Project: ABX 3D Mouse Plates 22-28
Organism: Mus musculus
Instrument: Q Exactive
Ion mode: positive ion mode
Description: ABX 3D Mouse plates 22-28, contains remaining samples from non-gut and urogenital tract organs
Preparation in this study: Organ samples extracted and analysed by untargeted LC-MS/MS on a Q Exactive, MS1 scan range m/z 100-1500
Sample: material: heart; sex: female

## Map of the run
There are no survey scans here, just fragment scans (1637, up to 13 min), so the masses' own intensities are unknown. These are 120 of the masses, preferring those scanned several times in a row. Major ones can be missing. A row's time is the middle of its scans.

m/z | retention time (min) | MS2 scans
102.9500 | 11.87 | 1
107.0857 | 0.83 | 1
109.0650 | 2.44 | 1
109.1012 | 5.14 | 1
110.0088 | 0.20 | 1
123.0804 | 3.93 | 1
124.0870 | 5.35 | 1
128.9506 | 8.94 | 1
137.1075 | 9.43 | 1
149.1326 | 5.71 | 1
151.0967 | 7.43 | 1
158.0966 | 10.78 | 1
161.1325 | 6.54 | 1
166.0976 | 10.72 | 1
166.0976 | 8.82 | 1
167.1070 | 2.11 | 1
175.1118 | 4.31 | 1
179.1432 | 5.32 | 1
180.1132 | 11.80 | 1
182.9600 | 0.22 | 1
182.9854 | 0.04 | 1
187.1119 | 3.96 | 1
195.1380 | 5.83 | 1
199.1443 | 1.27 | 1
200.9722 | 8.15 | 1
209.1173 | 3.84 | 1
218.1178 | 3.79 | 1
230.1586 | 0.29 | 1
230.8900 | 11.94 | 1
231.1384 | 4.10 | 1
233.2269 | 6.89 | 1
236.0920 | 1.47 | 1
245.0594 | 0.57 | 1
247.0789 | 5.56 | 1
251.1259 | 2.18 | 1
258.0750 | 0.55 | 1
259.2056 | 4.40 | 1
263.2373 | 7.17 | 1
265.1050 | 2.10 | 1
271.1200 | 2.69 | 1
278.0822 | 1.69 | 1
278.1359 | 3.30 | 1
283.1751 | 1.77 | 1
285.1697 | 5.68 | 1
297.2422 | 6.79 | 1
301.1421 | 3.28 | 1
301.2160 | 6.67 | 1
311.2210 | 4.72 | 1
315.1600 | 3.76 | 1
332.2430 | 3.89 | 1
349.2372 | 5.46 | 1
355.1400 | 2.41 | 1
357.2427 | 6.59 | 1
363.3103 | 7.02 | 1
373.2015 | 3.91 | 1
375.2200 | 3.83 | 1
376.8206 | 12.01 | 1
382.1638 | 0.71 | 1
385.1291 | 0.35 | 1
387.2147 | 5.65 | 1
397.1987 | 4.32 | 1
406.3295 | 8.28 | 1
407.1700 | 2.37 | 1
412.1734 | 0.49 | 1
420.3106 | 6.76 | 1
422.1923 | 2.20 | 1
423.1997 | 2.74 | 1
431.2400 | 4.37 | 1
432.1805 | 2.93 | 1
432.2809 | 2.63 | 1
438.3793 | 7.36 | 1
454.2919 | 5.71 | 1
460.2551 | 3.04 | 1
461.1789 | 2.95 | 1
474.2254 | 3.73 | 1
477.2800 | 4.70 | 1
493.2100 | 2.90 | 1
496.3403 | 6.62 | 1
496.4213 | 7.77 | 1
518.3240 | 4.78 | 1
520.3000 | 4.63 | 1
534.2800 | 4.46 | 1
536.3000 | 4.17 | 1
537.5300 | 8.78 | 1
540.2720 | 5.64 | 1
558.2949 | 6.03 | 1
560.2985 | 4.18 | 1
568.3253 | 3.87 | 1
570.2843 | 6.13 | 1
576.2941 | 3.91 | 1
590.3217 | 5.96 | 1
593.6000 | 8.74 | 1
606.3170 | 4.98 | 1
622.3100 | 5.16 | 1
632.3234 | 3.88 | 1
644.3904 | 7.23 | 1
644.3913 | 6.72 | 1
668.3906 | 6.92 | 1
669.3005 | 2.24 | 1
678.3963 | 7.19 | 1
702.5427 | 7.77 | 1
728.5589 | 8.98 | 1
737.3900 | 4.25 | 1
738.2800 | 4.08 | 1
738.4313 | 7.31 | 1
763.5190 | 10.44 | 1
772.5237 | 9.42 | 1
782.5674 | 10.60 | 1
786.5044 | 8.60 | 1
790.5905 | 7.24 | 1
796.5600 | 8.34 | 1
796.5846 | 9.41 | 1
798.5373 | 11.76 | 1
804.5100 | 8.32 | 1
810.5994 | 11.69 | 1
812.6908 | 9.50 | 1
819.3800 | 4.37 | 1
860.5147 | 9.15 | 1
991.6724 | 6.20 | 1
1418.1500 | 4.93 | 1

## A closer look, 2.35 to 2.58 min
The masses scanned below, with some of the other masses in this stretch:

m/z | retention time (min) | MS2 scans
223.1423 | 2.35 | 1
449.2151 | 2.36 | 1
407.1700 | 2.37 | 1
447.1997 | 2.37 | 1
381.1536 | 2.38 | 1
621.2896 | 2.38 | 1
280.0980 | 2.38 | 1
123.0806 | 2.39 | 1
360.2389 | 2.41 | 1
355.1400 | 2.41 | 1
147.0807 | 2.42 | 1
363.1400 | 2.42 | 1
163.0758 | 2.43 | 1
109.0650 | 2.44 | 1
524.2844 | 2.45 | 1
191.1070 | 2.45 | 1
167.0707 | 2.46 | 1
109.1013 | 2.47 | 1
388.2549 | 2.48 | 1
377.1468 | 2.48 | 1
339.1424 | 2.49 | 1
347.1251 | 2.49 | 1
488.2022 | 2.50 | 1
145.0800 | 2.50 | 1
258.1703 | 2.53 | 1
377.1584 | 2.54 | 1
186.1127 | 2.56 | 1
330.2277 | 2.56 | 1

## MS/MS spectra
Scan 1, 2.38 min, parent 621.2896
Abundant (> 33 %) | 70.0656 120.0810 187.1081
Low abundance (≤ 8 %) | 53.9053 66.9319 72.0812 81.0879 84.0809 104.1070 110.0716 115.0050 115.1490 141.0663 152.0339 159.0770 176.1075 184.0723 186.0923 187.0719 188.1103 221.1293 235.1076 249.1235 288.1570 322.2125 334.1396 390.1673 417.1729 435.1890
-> C28H41N6O10+; most likely C28H40N6O10 as [M+H]+. No structure assigned.
Peak assignments: m/z 435.1890 C20H27N4O7+; m/z 334.1396 C16H20N3O5+; m/z 249.1235 C13H17N2O3+; m/z 221.1293 C12H17N2O2+; m/z 187.1081 C8H15N2O3+; m/z 187.0719 C7H11N2O4+; m/z 141.0663 C6H9N2O2+; m/z 120.0810 C8H10N+; m/z 70.0656 C4H8N+

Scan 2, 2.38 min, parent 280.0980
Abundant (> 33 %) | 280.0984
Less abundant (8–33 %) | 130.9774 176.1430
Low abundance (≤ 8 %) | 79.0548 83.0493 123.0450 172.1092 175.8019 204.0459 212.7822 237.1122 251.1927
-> Tentatively CN(CCCc1ccccc1)CCS(=O)(=O)O (C12H19NO3S, [M+Na]+).
Peak assignments: m/z 280.0984 precursor; m/z 204.0459 C9H11NNaOS+ (C3H8O2 lost); m/z 176.1430 C12H18N+; m/z 172.1092 C10H15NNa+; m/z 130.9774 C2H4NaO3S+; m/z 123.0450 C7H7O2+; m/z 83.0493 C5H7O+; m/z 79.0548 C6H7+
Candidates for C12H19NO3S [M+Na]+, with the chance of each: 0.55 CN(CCCc1ccccc1)CCS(=O)(=O)O; 0.45 other

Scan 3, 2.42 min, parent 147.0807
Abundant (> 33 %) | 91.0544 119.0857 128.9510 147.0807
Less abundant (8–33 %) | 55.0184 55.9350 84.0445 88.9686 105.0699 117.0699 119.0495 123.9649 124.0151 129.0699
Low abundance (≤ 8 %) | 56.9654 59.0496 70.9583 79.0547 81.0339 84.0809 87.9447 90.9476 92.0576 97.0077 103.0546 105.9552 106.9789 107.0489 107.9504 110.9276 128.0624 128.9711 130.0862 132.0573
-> The ion is C10H11O+.
Peak assignments: m/z 147.0807 precursor; m/z 129.0699 C10H9+ (H2O lost); m/z 119.0857 C9H11+ (CO lost); m/z 119.0495 C8H7O+ (C2H4 lost); m/z 117.0699 C9H9+ (CH2O lost); m/z 107.0489 C7H7O+ (C3H4 lost); m/z 105.0699 C8H9+ (C2H2O lost); m/z 91.0544 C7H7+ (C3H4O lost); m/z 79.0547 C6H7+ (C4H4O lost); m/z 55.0184 C3H3O+ (C7H8 lost)

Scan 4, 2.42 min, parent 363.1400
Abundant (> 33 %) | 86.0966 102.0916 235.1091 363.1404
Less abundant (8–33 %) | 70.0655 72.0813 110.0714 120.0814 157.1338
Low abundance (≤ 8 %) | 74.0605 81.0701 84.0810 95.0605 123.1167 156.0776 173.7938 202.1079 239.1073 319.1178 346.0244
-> Candidate ion formulas, none certain: C14H23N2O9+, score 0.74. Top candidate: [M+H]+ of C14H22N2O9. Assuming C14H23N2O9+: fragments: 235.1091 C12H15N2O3+, 202.1079 C9H16NO4+, 157.1338 C8H17N2O+, 123.1167 C9H15+, 120.0814 C8H10N+, 102.0916 C5H12NO+, 95.0605 C5H7N2+, 86.0966 C5H12N+, 84.0810 C5H10N+, 81.0701 C6H9+, 74.0605 C3H8NO+, 72.0813 C4H10N+, 70.0655 C4H8N+.

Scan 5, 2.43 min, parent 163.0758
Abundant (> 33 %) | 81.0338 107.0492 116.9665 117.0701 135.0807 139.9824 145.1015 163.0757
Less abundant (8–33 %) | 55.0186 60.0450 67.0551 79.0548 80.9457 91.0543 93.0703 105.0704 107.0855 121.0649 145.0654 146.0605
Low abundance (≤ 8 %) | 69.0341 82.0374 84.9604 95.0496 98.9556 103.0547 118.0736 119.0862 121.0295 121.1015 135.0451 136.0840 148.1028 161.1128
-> The ion is C10H11O2+. May be an in-source fragment.
Peak assignments: m/z 163.0757 precursor; m/z 145.0654 C10H9O+ (H2O lost); m/z 135.0807 C9H11O+ (CO lost); m/z 135.0451 C8H7O2+ (C2H4 lost); m/z 121.0649 C8H9O+ (C2H2O lost); m/z 121.0295 C7H5O2+ (C3H6 lost); m/z 119.0862 C9H11+ (CO2 lost); m/z 117.0701 C9H9+ (CH2O2 lost); m/z 107.0855 C8H11+ (C2O2 lost); m/z 107.0492 C7H7O+ (C3H4O lost); m/z 105.0704 C8H9+ (C2H2O2 lost); m/z 103.0547 C8H7+ (C2H4O2 lost); m/z 95.0496 C6H7O+ (C4H4O lost); m/z 93.0703 C7H9+ (C3H2O2 lost); m/z 91.0543 C7H7+ (C3H4O2 lost); m/z 81.0338 C5H5O+ (C5H6O lost); m/z 79.0548 C6H7+ (C4H4O2 lost); m/z 69.0341 C4H5O+ (C6H6O lost); m/z 67.0551 C5H7+ (C5H4O2 lost); m/z 55.0186 C3H3O+

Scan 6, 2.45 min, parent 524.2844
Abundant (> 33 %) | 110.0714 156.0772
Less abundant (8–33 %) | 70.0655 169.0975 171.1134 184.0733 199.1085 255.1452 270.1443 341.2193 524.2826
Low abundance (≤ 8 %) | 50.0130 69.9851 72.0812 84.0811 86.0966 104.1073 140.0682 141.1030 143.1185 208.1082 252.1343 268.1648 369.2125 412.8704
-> C23H38N7O7+; most likely C23H37N7O7 as [M+H]+. No structure assigned.
Peak assignments: m/z 524.2826 precursor; m/z 341.2193 C16H29N4O4+; m/z 270.1443 C12H20N3O4+; m/z 252.1343 C12H18N3O3+; m/z 199.1085 C9H15N2O3+; m/z 171.1134 C8H15N2O2+; m/z 169.0975 C8H13N2O2+; m/z 156.0772 C6H10N3O2+; m/z 110.0714 C5H8N3+; m/z 104.1073 C5H14NO+; m/z 86.0966 C5H12N+; m/z 70.0655 C4H8N+
Candidates for C23H37N7O7 [M+H]+, with the chance of each: 0.18 CC(NC(=O)C1CCCN1C(=O)C(N)C(C)O)C(=O)NC(C(=O)NC(Cc1cnc[nH]1)C(=O)O)C(C)C (in silico); 0.82 other

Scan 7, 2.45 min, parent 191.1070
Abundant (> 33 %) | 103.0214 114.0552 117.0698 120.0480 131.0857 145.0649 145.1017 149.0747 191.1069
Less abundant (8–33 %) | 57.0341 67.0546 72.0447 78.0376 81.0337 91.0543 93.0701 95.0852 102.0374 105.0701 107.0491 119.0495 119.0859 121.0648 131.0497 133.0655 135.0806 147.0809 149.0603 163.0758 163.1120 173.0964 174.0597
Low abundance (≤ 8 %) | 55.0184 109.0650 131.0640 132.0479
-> The ion is C12H15O2+.
Peak assignments: m/z 191.1069 precursor; m/z 173.0964 C12H13O+ (H2O lost); m/z 163.1120 C11H15O+ (CO lost); m/z 163.0758 C10H11O2+ (C2H4 lost); m/z 149.0603 C9H9O2+ (C3H6 lost); m/z 147.0809 C10H11O+ (C2H4O lost); m/z 145.1017 C11H13+ (CH2O2 lost); m/z 145.0649 C10H9O+ (C2H6O lost); m/z 135.0806 C9H11O+ (C3H4O lost); m/z 133.0655 C9H9O+ (C3H6O lost); m/z 131.0857 C10H11+ (C2H4O2 lost); m/z 131.0497 C9H7O+ (C3H8O lost); m/z 121.0648 C8H9O+ (C4H6O lost); m/z 119.0859 C9H11+ (C3H4O2 lost); m/z 119.0495 C8H7O+ (C4H8O lost); m/z 117.0698 C9H9+ (C3H6O2 lost); m/z 109.0650 C7H9O+ (C5H6O lost); m/z 107.0491 C7H7O+ (C5H8O lost); m/z 105.0701 C8H9+ (C4H6O2 lost); m/z 95.0852 C7H11+ (C5H4O2 lost); m/z 93.0701 C7H9+ (C5H6O2 lost); m/z 91.0543 C7H7+; m/z 81.0337 C5H5O+; m/z 67.0546 C5H7+; m/z 57.0341 C3H5O+; m/z 55.0184 C3H3O+
Candidates, with the chance of each: 0.08 Ligustilide, CCCC=C1OC(=O)C2=C1CCC=C2 as [M+H]+; 0.04 CCC(O)C#CC1C(O)CC2C(=O)CC21 as [M+H-H2O]+; 0.03 2-[4-oxo-5-[(Z)-pent-2-enyl]cyclopent-2-en-1-yl]acetic acid, CCC=CCC1C(=O)C=CC1CC(=O)O as [M+H-H2O]+; 0.85 other

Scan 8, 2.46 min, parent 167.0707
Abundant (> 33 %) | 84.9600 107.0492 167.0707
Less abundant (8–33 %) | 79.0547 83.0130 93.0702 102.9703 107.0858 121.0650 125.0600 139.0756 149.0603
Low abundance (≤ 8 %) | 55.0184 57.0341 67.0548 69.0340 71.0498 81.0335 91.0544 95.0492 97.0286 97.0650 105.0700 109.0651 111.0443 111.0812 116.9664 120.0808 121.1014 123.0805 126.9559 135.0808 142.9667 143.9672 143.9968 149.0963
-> The ion is C9H11O3+.
Peak assignments: m/z 167.0707 precursor; m/z 149.0603 C9H9O2+ (H2O lost); m/z 139.0756 C8H11O2+ (CO lost); m/z 125.0600 C7H9O2+ (C2H2O lost); m/z 121.0650 C8H9O+ (CH2O2 lost); m/z 107.0492 C7H7O+ (C2H4O2 lost); m/z 97.0286 C5H5O2+ (C4H6O lost); m/z 93.0702 C7H9+ (C2H2O3 lost); m/z 83.0130 C4H3O2+ (C5H8O lost); m/z 79.0547 C6H7+ (C3H4O3 lost); m/z 57.0341 C3H5O+

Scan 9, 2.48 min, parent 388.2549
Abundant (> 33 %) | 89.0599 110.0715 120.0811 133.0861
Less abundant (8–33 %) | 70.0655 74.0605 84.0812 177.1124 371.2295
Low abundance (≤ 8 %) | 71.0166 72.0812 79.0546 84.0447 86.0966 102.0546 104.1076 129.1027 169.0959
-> The ion is C16H38NO9+.
Peak assignments: m/z 371.2295 C16H35O9+ (NH3 lost); m/z 177.1124 C8H17O4+; m/z 133.0861 C6H13O3+; m/z 89.0599 C4H9O2+

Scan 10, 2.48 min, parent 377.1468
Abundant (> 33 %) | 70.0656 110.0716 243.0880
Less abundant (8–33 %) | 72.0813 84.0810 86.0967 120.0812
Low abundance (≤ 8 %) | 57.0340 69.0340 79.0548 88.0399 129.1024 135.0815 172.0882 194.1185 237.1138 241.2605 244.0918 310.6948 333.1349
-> Fragments with one fitting formula: 129.1024 C6H13N2O+, 120.0812 C8H10N+, 110.0716 C5H8N3+, 86.0967 C5H12N+, 84.0810 C5H10N+, 72.0813 C4H10N+, 70.0656 C4H8N+, 69.0340 C4H5O+, 57.0340 C3H5O+. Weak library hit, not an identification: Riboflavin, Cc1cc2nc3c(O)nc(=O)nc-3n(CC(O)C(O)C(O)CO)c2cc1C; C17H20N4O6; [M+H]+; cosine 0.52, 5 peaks.

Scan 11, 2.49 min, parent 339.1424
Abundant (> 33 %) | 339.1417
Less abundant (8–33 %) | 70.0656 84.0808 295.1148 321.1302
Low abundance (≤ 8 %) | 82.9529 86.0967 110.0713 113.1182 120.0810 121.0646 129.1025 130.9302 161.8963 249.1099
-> Fragments with one fitting formula: 129.1025 C6H13N2O+, 120.0810 C8H10N+, 110.0713 C5H8N3+, 86.0967 C5H12N+, 84.0808 C5H10N+, 70.0656 C4H8N+. Candidate ion formulas, none certain: C13H19N6O5+, score 0.10.

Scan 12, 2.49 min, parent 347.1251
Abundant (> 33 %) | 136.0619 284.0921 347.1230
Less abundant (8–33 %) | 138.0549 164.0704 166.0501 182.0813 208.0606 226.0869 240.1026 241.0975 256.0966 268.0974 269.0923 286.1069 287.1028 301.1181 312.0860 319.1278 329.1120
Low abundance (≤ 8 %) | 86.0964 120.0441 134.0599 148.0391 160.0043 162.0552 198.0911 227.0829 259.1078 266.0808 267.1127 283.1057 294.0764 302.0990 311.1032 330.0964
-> Ion formula probably C17H19N2O6+.
Peak assignments: m/z 347.1230 precursor; m/z 330.0964 C17H16NO6+ (NH3 lost); m/z 319.1278 C16H19N2O5+ (CO lost); m/z 312.0860 C17H14NO5+ (H2O + NH3 lost); m/z 311.1032 C17H15N2O4+ (2 H2O lost); m/z 301.1181 C16H17N2O4+ (CH2O2 lost); m/z 294.0764 C17H12NO4+ (2 H2O + NH3 lost); m/z 287.1028 C15H15N2O4+ (C2H4O2 lost); m/z 286.1069 C16H16NO4+ (CH3NO2 lost); m/z 284.0921 C16H14NO4+ (CH5NO2 lost); m/z 283.1057 C13H17NO6+•; m/z 269.0923 C15H13N2O3+ (C2H6O3 lost); m/z 268.0974 C16H14NO3+ (CH5NO3 lost); m/z 267.1127 C16H15N2O2+ (CH4O4 lost); m/z 266.0808 C16H12NO3+; m/z 259.1078 C14H15N2O3+ (C3H4O3 lost); m/z 256.0966 C15H14NO3+ (C2H5NO3 lost); m/z 241.0975 C14H13N2O2+; m/z 240.1026 C15H14NO2+; m/z 227.0829 C13H11N2O2+; m/z 226.0869 C14H12NO2+; m/z 208.0606 C10H10NO4+; m/z 198.0911 C13H12NO+; m/z 182.0813 C9H12NO3+; m/z 166.0501 C8H8NO3+; m/z 164.0704 C9H10NO2+; m/z 162.0552 C9H8NO2+; m/z 148.0391 C8H6NO2+; m/z 138.0549 C7H8NO2+; m/z 134.0599 C8H8NO+; m/z 120.0441 C7H6NO+; m/z 86.0964 C5H12N+

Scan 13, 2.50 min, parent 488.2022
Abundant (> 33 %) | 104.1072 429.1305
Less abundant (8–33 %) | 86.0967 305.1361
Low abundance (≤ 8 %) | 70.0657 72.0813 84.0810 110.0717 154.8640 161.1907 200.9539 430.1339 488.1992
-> Mass differences fit C3H9N to 429.1305. Fragments with one fitting formula: 104.1072 C5H14NO+, 86.0967 C5H12N+. Candidate ion formulas, none certain: C24H30N3O8+, score 0.26.

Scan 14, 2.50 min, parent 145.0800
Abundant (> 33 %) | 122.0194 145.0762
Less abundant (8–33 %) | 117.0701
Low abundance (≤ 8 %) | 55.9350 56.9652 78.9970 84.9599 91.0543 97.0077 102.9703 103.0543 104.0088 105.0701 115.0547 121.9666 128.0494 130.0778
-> Not annotated.

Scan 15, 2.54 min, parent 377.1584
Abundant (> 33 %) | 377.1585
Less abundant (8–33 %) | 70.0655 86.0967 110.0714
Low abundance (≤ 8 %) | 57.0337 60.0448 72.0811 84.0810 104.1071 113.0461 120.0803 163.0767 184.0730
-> Fragments with one fitting formula: 120.0803 C8H10N+, 110.0714 C5H8N3+, 104.1071 C5H14NO+, 86.0967 C5H12N+, 84.0810 C5H10N+, 72.0811 C4H10N+, 70.0655 C4H8N+, 60.0448 C2H6NO+, 57.0337 C3H5O+.

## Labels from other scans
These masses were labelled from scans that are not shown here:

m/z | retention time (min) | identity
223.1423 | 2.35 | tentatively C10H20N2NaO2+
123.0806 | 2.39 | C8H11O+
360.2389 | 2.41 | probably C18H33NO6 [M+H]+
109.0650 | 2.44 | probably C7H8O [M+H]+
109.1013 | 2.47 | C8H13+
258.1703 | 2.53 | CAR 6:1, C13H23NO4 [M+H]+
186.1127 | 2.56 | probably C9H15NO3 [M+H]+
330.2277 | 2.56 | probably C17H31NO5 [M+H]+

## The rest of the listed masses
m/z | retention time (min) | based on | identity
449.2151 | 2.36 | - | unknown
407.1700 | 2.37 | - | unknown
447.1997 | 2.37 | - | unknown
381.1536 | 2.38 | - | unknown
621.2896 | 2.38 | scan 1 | probably C28H40N6O10 [M+H]+
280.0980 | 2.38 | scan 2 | tentatively CN(CCCc1ccccc1)CCS(=O)(=O)O, C12H19NO3S [M+Na]+
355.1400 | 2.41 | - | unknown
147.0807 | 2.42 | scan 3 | C10H11O+
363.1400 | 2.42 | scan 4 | unknown
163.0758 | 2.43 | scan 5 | C10H11O2+
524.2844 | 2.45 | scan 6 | probably C23H37N7O7 [M+H]+
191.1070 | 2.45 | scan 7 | C12H15O2+
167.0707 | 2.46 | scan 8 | C9H11O3+
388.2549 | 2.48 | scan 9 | C16H38NO9+
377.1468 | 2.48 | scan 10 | unknown
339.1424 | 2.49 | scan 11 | unknown
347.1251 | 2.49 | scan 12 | tentatively C17H19N2O6+
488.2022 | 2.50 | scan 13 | unknown
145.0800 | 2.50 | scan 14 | unknown
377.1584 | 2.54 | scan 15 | unknown